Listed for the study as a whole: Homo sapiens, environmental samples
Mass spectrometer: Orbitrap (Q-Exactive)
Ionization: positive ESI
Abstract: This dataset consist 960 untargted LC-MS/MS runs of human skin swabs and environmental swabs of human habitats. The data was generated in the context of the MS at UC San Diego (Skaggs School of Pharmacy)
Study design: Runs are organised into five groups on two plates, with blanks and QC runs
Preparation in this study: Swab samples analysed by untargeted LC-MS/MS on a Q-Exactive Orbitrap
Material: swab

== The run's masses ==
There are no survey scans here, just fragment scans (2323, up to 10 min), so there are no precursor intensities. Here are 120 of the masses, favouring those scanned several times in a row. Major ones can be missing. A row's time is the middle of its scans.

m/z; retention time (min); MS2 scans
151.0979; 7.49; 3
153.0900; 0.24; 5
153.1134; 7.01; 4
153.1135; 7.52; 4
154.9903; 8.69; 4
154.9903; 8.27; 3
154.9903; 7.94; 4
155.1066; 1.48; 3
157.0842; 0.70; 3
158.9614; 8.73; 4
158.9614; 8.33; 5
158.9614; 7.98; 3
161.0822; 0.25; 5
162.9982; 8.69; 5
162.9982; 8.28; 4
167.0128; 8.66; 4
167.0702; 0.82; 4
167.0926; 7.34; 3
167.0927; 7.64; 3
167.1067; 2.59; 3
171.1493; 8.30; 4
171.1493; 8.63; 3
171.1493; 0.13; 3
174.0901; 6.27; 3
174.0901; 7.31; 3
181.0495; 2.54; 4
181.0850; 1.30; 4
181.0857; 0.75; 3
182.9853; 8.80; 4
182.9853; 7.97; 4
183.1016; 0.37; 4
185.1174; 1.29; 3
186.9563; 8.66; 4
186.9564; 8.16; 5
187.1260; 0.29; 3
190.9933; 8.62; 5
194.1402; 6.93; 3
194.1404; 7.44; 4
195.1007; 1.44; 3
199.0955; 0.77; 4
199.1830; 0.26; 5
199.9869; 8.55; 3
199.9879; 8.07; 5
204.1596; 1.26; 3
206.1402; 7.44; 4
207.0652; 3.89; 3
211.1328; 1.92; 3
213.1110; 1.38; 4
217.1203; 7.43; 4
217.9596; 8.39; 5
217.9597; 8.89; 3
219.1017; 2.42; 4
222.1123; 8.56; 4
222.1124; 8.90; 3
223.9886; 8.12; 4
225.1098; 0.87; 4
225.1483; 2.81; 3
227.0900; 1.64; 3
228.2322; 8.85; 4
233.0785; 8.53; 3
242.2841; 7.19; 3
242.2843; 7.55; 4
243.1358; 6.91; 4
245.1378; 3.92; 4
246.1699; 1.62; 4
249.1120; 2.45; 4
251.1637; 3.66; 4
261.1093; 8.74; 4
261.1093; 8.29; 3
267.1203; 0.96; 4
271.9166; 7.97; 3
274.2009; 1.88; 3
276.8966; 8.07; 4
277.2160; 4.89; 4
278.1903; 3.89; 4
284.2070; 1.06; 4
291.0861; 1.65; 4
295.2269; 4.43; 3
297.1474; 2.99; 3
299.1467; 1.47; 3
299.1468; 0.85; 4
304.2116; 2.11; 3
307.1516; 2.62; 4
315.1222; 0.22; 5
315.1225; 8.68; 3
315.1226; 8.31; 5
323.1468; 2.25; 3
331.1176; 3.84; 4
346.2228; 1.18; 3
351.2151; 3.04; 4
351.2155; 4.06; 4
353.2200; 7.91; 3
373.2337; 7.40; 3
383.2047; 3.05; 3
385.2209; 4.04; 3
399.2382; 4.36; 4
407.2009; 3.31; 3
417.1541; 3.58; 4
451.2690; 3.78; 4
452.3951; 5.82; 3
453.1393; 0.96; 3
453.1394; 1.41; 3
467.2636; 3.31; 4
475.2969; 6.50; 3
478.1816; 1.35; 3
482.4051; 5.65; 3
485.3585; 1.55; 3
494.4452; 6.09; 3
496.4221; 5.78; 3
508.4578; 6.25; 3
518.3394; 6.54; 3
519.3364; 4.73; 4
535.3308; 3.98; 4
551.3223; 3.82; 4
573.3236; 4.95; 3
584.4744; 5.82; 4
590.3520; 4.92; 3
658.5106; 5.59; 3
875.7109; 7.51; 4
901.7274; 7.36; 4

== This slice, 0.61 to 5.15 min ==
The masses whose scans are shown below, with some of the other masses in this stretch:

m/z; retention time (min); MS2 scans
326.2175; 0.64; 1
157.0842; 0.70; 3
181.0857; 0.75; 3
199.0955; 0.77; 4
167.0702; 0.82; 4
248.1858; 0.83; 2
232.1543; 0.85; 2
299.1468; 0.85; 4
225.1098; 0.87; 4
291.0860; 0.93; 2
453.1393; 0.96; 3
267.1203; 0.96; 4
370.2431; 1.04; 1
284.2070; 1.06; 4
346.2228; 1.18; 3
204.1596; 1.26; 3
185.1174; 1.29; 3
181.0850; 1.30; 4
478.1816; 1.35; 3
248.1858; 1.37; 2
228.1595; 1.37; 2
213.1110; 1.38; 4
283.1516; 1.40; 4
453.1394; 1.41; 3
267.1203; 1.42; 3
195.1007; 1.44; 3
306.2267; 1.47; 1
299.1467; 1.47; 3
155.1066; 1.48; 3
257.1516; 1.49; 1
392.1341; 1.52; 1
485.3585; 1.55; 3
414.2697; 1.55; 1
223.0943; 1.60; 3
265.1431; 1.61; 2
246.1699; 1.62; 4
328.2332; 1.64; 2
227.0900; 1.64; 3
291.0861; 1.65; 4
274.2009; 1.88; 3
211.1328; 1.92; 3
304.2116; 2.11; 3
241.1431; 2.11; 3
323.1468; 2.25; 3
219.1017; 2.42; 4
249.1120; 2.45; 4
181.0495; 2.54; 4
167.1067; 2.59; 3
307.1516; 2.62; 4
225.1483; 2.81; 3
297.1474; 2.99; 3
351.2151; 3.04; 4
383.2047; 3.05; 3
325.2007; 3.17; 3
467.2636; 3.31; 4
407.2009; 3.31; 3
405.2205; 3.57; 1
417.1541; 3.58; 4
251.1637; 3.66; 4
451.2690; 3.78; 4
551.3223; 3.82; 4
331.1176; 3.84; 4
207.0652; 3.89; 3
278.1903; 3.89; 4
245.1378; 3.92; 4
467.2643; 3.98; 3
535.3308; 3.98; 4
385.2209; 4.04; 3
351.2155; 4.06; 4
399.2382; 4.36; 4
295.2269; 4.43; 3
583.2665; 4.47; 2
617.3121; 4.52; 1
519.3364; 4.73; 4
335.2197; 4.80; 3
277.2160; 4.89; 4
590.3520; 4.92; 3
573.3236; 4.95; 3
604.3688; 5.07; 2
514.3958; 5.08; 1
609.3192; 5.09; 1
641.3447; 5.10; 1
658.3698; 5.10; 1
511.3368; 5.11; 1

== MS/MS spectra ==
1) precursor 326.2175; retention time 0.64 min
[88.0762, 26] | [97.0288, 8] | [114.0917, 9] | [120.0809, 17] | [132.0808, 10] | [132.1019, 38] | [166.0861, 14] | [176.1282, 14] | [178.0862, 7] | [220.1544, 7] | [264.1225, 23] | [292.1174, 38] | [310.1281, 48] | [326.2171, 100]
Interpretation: Ion formula probably C14H32NO7+. This ion alone may not settle the call.
Peak assignments:
326.2171 C14H32NO7+ (precursor)
220.1544 C10H22NO4+
178.0862 C10H12NO2+
176.1282 C8H18NO3+
166.0861 C9H12NO2+
132.1019 C6H14NO2+
132.0808 C9H10N+
120.0809 C8H10N+
114.0917 C6H12NO+
97.0288 C5H5O2+
88.0762 C4H10NO+

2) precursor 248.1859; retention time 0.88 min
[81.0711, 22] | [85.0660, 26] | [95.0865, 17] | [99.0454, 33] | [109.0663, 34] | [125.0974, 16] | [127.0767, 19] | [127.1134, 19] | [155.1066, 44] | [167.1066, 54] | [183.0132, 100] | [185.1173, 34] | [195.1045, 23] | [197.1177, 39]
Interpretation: C12H26NO4+; most likely C12H22O4 as [M+NH4]+. No structure assigned.

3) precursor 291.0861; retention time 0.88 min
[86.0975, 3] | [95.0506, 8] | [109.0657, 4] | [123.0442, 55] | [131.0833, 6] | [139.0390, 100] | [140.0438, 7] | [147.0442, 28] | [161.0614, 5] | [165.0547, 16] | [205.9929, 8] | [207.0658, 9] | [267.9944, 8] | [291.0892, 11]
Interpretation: [M+H]+ of C15H14O6; best candidate, uncertain: epicatechin, Oc1cc(O)c2c(c1)OC(c1ccc(O)c(O)c1)C(O)C2. Class: Flavonoids.
Ranked candidates for C15H14O6 [M+H]+:
epicatechin, Oc1cc(O)c2c(c1)OC(c1ccc(O)c(O)c1)C(O)C2, p=0.51
Oc1cc(O)c(CC2OC2c2ccc(O)c(O)c2)c(O)c1, p=0.03
other, p=0.46
Peak assignments:
291.0892 C15H15O6+ (precursor)
207.0658 C11H11O4+
165.0547 C9H9O3+
147.0442 C9H7O2+
139.0390 C7H7O3+
123.0442 C7H7O2+

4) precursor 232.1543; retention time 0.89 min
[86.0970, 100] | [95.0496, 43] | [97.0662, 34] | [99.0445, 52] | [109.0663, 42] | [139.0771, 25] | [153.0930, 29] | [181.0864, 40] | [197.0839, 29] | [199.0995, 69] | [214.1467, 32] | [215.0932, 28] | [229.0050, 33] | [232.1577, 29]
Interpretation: Ion formula probably C11H22NO4+. Much of the strong signal is not assigned to this ion.

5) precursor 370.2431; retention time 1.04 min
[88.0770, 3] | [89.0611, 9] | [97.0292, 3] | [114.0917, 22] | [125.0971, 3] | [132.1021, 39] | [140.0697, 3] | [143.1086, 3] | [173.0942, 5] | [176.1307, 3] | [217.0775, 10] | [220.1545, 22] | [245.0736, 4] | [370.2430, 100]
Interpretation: Ion formula probably C16H36NO8+. This ion alone may not settle the call.
Peak assignments:
370.2430 C16H36NO8+ (precursor)
220.1545 C10H22NO4+
132.1021 C6H14NO2+
114.0917 C6H12NO+
97.0292 C5H5O2+

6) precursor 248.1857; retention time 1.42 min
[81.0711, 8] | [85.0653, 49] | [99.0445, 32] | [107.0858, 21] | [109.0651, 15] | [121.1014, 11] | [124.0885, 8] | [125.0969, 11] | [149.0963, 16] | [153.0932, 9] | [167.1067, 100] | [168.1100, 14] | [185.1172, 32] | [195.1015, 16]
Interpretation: C12H26NO4+; most likely C12H22O4 as [M+NH4]+. No structure assigned.
Peak assignments:
185.1172 C10H17O3+
167.1067 C10H15O2+
149.0963 C10H13O+
109.0651 C7H9O+
107.0858 C8H11+
99.0445 C5H7O2+
85.0653 C5H9O+

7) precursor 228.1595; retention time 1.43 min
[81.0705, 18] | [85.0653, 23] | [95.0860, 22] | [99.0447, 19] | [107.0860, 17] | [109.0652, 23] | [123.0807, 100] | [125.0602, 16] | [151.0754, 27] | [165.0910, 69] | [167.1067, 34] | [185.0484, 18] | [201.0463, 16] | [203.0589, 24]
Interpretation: C12H22NO3+; most likely C12H18O3 as [M+NH4]+. No structure assigned.
Ranked candidates for C12H18O3 [M+NH4]+:
Jasmonic acid, CCC=CCC1C(=O)CCC1CC(=O)O, p=0.10
other, p=0.90
Peak assignments:
167.1067 C10H15O2+
165.0910 C10H13O2+
151.0754 C9H11O2+
125.0602 C7H9O2+
109.0652 C7H9O+
107.0860 C8H11+
99.0447 C5H7O2+
95.0860 C7H11+
85.0653 C5H9O+
81.0705 C6H9+

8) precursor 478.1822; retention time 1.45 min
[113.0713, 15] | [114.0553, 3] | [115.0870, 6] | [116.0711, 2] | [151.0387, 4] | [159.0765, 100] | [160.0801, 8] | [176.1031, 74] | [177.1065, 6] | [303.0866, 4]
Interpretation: Candidate ion formulas, none certain: C22H28N3O9+ 0.53; C23H32N3O4S2+ 0.31. The first would be C22H27N3O9 as [M+H]+. Under C22H28N3O9+: assigned product ions: 176.1031 C6H14N3O3+, 159.0765 C6H11N2O3+, 115.0870 C5H11N2O+, 113.0713 C5H9N2O+. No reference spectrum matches.

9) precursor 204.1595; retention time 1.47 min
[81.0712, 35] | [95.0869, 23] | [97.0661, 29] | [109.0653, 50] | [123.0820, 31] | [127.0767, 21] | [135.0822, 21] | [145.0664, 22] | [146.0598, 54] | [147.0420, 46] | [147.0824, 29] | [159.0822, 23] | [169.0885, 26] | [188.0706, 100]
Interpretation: C10H22NO3+; most likely C10H18O3 as [M+NH4]+. No structure assigned. Much of the strong signal is not assigned to this ion.

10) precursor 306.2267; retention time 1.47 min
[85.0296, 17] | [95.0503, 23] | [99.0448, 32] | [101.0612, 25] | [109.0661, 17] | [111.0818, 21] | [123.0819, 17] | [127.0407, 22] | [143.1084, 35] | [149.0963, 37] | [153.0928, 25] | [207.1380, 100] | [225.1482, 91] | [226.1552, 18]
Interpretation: By mass alone: 99.0448 C5H7O2+. Candidate ion formulas, none certain: C15H32NO5+ 0.23. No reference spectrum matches.

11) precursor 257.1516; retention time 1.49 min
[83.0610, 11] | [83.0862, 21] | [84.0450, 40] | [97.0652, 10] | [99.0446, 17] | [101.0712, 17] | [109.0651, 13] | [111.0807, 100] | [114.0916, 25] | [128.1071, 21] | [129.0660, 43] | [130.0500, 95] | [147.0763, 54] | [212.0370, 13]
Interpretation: By mass alone: 130.0500 C5H8NO3+, 129.0660 C5H9N2O2+, 128.1071 C7H14NO+, 114.0916 C6H12NO+, 111.0807 C7H11O+, 109.0651 C7H9O+, 101.0712 C4H9N2O+, 99.0446 C5H7O2+, 97.0652 C6H9O+, 84.0450 C4H6NO+, 83.0862 C6H11+, 83.0610 C4H7N2+. Formula: undetermined. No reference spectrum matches.

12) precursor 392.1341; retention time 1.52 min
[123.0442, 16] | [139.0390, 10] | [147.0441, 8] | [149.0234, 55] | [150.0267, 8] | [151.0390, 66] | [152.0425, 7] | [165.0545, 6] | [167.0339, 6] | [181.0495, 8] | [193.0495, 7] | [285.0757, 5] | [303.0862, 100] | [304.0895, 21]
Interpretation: C19H22NO8+; most likely C19H18O8 as [M+NH4]+. No structure assigned.
Peak assignments:
303.0862 C16H15O6+
285.0757 C16H13O5+
193.0495 C10H9O4+
181.0495 C9H9O4+
167.0339 C8H7O4+
165.0545 C9H9O3+
151.0390 C8H7O3+
149.0234 C8H5O3+
147.0441 C9H7O2+
139.0390 C7H7O3+
123.0442 C7H7O2+

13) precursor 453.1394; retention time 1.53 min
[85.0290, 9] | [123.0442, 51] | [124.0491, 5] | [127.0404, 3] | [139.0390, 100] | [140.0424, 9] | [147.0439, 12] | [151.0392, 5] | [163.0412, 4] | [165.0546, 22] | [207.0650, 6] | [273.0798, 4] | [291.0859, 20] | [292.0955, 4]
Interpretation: Tentatively Catechin 7-O-glucopyranoside, OCC1OC(Oc2cc(O)c3c(c2)OC(c2ccc(O)c(O)c2)C(O)C3)C(O)C(O)C1O or a related isomer (C21H24O11, [M+H]+). Class: Flavonoids.
Peak assignments:
291.0859 C15H15O6+
207.0650 C11H11O4+
165.0546 C9H9O3+
151.0392 C8H7O3+
147.0439 C9H7O2+
139.0390 C7H7O3+
123.0442 C7H7O2+
85.0290 C4H5O2+

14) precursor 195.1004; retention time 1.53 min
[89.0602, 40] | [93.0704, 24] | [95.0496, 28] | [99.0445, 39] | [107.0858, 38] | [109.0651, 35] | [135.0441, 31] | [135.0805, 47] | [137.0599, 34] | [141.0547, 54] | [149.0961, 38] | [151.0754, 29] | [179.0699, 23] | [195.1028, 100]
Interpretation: Precursor loses CH2O2 to 149.0961. By mass alone: 149.0961 C10H13O+, 141.0547 C7H9O3+, 109.0651 C7H9O+, 107.0858 C8H11+, 99.0445 C5H7O2+, 95.0496 C6H7O+, 93.0704 C7H9+, 89.0602 C4H9O2+. Formula: undetermined. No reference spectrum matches.

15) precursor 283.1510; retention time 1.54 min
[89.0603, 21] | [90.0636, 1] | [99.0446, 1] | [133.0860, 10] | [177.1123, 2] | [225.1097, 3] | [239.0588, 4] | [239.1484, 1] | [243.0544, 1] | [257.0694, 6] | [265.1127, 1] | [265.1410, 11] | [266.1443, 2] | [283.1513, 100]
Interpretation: Ion formula probably C13H24NaO5+. A better scan would help confirm this.
Peak assignments:
283.1513 C13H24NaO5+ (precursor)
265.1410 C13H22NaO4+
225.1097 C10H18NaO4+
177.1123 C8H17O4+
133.0860 C6H13O3+
99.0446 C5H7O2+
89.0603 C4H9O2+

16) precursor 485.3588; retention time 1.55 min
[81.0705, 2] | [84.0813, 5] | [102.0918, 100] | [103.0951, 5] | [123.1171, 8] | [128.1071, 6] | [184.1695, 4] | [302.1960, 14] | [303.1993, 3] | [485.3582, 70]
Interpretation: Likely CC1(C)CC(OC(=O)CCC(=O)OC2CC(C)(C)N(CCO)C(C)(C)C2)CC(C)(C)N1CCO (C26H48N2O6, [M+H]+). Class: Piperidines.
Ranked candidates for C26H48N2O6 [M+H]+:
CC1(C)CC(OC(=O)CCC(=O)OC2CC(C)(C)N(CCO)C(C)(C)C2)CC(C)(C)N1CCO, p=0.72
CCON1C(C)(C)CC(OC(=O)CCC(=O)OC2CC(C)(C)N(OCC)C(C)(C)C2)CC1(C)C, p=0.04
other, p=0.24
Peak assignments:
485.3582 C26H49N2O6+ (precursor)
302.1960 C15H28NO5+ from *OC(=O)CCC(=O)OC1CC(C)(C)N(CCO)C(C)(C)C1
184.1695 C11H22NO+ from *C1CC(C)(C)N(CCO)C(C)(C)C1
128.1071 C7H14NO+
123.1171 C9H15+
102.0918 C5H12NO+
84.0813 C5H10N+ tetrahydropyridinium (piperidine type)

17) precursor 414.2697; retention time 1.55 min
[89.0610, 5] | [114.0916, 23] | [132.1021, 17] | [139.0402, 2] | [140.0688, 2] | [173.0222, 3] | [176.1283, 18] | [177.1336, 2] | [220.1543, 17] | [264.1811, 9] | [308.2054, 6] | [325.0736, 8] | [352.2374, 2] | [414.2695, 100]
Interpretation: C18H40NO9+; most likely C18H39NO9 as [M+H]+. No structure assigned.
Peak assignments:
414.2695 C18H40NO9+ (precursor)
264.1811 C12H26NO5+
220.1543 C10H22NO4+
176.1283 C8H18NO3+
132.1021 C6H14NO2+
114.0916 C6H12NO+

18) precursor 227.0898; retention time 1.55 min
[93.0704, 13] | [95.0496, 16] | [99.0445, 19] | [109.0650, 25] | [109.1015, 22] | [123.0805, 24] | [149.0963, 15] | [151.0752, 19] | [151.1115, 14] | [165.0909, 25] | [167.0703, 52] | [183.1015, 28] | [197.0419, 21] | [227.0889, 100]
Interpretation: By mass alone: 149.0963 C10H13O+, 109.0650 C7H9O+, 99.0445 C5H7O2+. Formula: undetermined. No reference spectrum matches.

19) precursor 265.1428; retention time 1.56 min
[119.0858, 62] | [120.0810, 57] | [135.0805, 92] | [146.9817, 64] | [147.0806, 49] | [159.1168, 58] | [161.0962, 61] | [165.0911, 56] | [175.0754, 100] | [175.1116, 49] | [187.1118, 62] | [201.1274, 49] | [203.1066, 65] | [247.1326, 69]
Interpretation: Precursor loses H2O to 247.1326, CH2O2 + H2O to 201.1274, C6H10O4 to 119.0858. Candidate ion formulas, none certain: C15H21O4+ 0.90. Under C15H21O4+: fragments: 247.1326 C15H19O3+, 203.1066 C13H15O2+, 201.1274 C14H17O+, 187.1118 C13H15O+, 175.1116 C12H15O+, 175.0754 C11H11O2+, 165.0911 C10H13O2+, 161.0962 C11H13O+, 159.1168 C12H15+, 147.0806 C10H11O+, 119.0858 C9H11+. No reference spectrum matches.

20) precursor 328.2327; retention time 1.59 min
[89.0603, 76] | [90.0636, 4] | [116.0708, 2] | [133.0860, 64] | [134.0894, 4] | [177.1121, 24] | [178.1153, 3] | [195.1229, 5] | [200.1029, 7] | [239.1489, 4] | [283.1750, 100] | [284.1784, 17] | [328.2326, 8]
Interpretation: [M+NH4]+ of C14H30O7; best candidate, uncertain: CCOCCOCCOCCOCCOCCOCCO. Class: Organooxygen compounds.
Ranked candidates for C14H30O7 [M+NH4]+:
CCOCCOCCOCCOCCOCCOCCO, p=0.62
other, p=0.38
Peak assignments:
328.2326 C14H34NO7+ (precursor)
283.1750 C12H27O7+
239.1489 C10H23O6+
195.1229 C8H19O5+
177.1121 C8H17O4+
133.0860 C6H13O3+
89.0603 C4H9O2+

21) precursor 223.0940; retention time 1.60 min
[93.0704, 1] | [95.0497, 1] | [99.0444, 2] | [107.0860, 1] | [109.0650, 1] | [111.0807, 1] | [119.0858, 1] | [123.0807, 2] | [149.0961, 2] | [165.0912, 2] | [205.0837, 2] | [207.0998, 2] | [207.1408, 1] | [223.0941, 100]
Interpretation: Ion formula probably C10H16NaO4+.
Peak assignments:
223.0941 C10H16NaO4+ (precursor)
205.0837 C10H14NaO3+
165.0912 C10H13O2+
149.0961 C10H13O+
119.0858 C9H11+
111.0807 C7H11O+
109.0650 C7H9O+
107.0860 C8H11+
99.0444 C5H7O2+
95.0497 C6H7O+
93.0704 C7H9+

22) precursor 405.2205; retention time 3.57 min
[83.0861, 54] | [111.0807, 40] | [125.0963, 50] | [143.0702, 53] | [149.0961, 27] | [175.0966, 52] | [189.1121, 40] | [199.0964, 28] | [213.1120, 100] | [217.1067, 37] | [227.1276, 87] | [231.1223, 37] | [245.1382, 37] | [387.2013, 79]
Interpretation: By mass alone: 149.0961 C10H13O+, 143.0702 C7H11O3+, 111.0807 C7H11O+, 83.0861 C6H11+. Formula: undetermined. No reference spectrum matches.

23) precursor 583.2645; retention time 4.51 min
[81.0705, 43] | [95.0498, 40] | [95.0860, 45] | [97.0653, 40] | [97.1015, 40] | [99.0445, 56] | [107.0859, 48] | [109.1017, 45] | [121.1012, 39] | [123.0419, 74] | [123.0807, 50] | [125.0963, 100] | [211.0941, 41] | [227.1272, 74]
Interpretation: By mass alone: 109.1017 C8H13+, 107.0859 C8H11+, 99.0445 C5H7O2+, 97.1015 C7H13+, 97.0653 C6H9O+, 95.0860 C7H11+, 95.0498 C6H7O+, 81.0705 C6H9+. Formula: undetermined. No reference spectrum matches.

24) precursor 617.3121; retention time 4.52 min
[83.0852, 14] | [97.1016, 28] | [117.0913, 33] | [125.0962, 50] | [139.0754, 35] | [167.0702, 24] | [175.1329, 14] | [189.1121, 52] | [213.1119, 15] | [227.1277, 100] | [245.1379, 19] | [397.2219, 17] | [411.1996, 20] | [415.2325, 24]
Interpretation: By mass alone: 117.0913 C6H13O2+, 97.1016 C7H13+, 83.0852 C6H11+. Candidate ion formulas, none certain: C37H45O8+ 0.34. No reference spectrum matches.

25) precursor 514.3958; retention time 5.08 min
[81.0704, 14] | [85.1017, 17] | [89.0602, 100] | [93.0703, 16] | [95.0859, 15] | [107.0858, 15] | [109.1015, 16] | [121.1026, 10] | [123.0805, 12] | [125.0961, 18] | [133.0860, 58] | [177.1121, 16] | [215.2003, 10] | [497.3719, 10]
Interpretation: C25H56NO9+; most likely C25H52O9 as [M+NH4]+. No structure assigned.
Ranked candidates for C25H52O9 [M+NH4]+:
CCCCCCCCCOCCOCCOCCOCCOCCOCCOCCOCCO, p=0.38
other, p=0.62
Peak assignments:
215.2003 C13H27O2+
177.1121 C8H17O4+
133.0860 C6H13O3+
109.1015 C8H13+
107.0858 C8H11+
95.0859 C7H11+
93.0703 C7H9+
89.0602 C4H9O2+
85.1017 C6H13+
81.0704 C6H9+

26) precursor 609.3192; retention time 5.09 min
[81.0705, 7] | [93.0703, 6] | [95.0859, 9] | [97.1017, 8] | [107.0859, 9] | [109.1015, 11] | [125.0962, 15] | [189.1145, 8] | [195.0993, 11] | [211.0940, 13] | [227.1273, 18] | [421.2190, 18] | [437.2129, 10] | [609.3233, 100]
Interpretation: By mass alone: 109.1015 C8H13+, 107.0859 C8H11+, 97.1017 C7H13+, 95.0859 C7H11+, 93.0703 C7H9+, 81.0705 C6H9+. Formula: undetermined. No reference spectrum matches.

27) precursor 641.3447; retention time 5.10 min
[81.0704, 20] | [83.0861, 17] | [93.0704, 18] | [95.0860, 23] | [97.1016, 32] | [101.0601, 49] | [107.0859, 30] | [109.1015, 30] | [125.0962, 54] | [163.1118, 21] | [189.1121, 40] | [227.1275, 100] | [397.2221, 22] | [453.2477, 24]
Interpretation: By mass alone: 163.1118 C11H15O+, 109.1015 C8H13+, 107.0859 C8H11+, 101.0601 C5H9O2+, 97.1016 C7H13+, 95.0860 C7H11+, 93.0704 C7H9+, 83.0861 C6H11+, 81.0704 C6H9+. Candidate ion formulas, none certain: C33H54O10P+ 0.27. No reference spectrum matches.

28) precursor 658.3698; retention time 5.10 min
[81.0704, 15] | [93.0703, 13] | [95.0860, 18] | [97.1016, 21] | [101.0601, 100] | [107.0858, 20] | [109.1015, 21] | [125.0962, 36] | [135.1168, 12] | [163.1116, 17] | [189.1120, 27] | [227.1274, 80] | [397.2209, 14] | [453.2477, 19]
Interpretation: By mass alone: 135.1168 C10H15+, 109.1015 C8H13+, 107.0858 C8H11+, 101.0601 C5H9O2+, 97.1016 C7H13+, 95.0860 C7H11+, 93.0703 C7H9+, 81.0704 C6H9+. Candidate ion formulas, none certain: C35H52N3O9+ 0.13. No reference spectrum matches.

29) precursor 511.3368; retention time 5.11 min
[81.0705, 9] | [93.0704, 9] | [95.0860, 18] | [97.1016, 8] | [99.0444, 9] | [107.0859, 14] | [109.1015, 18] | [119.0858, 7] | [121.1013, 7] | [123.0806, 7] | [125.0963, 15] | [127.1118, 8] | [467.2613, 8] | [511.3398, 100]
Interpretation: Ion formula probably C30H48NaO5+.
Peak assignments:
511.3398 C30H48NaO5+ (precursor)
127.1118 C8H15O+
119.0858 C9H11+
109.1015 C8H13+
107.0859 C8H11+
99.0444 C5H7O2+
97.1016 C7H13+
95.0860 C7H11+
93.0704 C7H9+
81.0705 C6H9+

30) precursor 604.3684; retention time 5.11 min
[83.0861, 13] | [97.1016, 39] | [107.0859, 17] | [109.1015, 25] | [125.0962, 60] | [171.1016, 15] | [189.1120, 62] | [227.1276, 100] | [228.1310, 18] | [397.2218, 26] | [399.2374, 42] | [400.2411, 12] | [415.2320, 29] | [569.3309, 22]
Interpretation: Ion formula probably C30H54NO11+.
Peak assignments:
569.3309 C30H49O10+
415.2320 C21H35O8+
399.2374 C21H35O7+
397.2218 C21H33O7+
227.1276 C12H19O4+
189.1120 C9H17O4+
171.1016 C9H15O3+
109.1015 C8H13+
107.0859 C8H11+
97.1016 C7H13+
83.0861 C6H11+

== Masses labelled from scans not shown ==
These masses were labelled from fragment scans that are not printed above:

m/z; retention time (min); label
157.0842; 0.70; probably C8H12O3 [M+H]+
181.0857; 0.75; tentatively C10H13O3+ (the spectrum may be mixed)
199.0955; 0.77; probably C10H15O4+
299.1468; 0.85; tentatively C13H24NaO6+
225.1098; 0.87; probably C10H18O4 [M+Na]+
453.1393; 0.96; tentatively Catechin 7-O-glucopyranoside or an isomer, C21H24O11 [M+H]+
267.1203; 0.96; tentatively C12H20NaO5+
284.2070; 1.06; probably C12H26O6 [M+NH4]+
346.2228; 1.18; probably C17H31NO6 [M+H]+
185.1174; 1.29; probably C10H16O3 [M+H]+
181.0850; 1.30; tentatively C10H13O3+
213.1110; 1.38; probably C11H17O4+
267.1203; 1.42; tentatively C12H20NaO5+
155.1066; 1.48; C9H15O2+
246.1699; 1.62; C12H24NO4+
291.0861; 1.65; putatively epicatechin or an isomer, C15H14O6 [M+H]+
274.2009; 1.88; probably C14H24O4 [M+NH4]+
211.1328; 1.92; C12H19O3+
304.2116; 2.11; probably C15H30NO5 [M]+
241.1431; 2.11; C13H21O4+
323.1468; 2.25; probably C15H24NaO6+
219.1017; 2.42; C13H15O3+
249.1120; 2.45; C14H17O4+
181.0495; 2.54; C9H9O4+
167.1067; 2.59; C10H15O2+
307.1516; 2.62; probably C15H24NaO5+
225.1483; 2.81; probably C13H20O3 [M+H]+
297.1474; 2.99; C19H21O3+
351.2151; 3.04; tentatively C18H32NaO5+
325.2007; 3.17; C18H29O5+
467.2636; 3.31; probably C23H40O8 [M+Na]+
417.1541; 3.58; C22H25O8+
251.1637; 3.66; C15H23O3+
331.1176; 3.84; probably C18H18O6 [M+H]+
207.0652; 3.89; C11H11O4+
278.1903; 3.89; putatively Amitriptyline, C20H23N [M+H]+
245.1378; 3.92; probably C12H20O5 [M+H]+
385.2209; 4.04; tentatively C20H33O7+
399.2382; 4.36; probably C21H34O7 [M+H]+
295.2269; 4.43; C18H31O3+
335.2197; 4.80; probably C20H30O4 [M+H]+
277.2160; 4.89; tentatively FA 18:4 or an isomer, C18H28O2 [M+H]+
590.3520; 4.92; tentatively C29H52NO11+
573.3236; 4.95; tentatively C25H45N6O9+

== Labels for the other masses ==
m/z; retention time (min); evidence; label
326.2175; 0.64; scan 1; tentatively C14H32NO7+
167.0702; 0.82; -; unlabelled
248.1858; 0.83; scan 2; probably C12H22O4 [M+NH4]+
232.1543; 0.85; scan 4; tentatively C11H22NO4+ (the spectrum may be mixed)
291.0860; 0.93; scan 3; tentatively epicatechin, C15H14O6 [M+H]+
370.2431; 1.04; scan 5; tentatively C16H36NO8+
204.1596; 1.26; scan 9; probably C10H18O3 [M+NH4]+ (the spectrum may be mixed)
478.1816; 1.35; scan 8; unlabelled
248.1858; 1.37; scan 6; probably C12H22O4 [M+NH4]+
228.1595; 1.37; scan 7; probably C12H18O3 [M+NH4]+
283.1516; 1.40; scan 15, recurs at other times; tentatively C13H24NaO5+ (perhaps background, or a peak's tail)
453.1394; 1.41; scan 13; tentatively Catechin 7-O-glucopyranoside or an isomer, C21H24O11 [M+H]+
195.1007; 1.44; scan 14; unlabelled
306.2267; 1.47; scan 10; unlabelled
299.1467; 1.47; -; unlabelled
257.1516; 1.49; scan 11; unlabelled
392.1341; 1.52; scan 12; probably C19H18O8 [M+NH4]+
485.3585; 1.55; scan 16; likely CC1(C)CC(OC(=O)CCC(=O)OC2CC(C)(C)N(CCO)C(C)(C)C2)CC(C)(C)N1CCO, C26H48N2O6 [M+H]+, usually a lab contaminant
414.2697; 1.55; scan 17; probably C18H39NO9 [M+H]+
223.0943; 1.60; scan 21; tentatively C10H16NaO4+
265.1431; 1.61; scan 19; unlabelled
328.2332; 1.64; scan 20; tentatively CCOCCOCCOCCOCCOCCOCCO, C14H30O7 [M+NH4]+, usually a lab contaminant
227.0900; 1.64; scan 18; unlabelled
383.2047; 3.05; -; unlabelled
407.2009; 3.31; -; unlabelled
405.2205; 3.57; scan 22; unlabelled
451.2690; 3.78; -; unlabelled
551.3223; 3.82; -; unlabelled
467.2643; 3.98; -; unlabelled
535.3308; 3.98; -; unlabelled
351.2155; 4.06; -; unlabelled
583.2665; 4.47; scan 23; unlabelled
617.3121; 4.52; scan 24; unlabelled
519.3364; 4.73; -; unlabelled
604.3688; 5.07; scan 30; tentatively C30H54NO11+
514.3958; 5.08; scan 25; probably C25H52O9 [M+NH4]+
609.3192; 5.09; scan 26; unlabelled
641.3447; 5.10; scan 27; unlabelled
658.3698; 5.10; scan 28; unlabelled
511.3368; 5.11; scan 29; tentatively C30H48NaO5+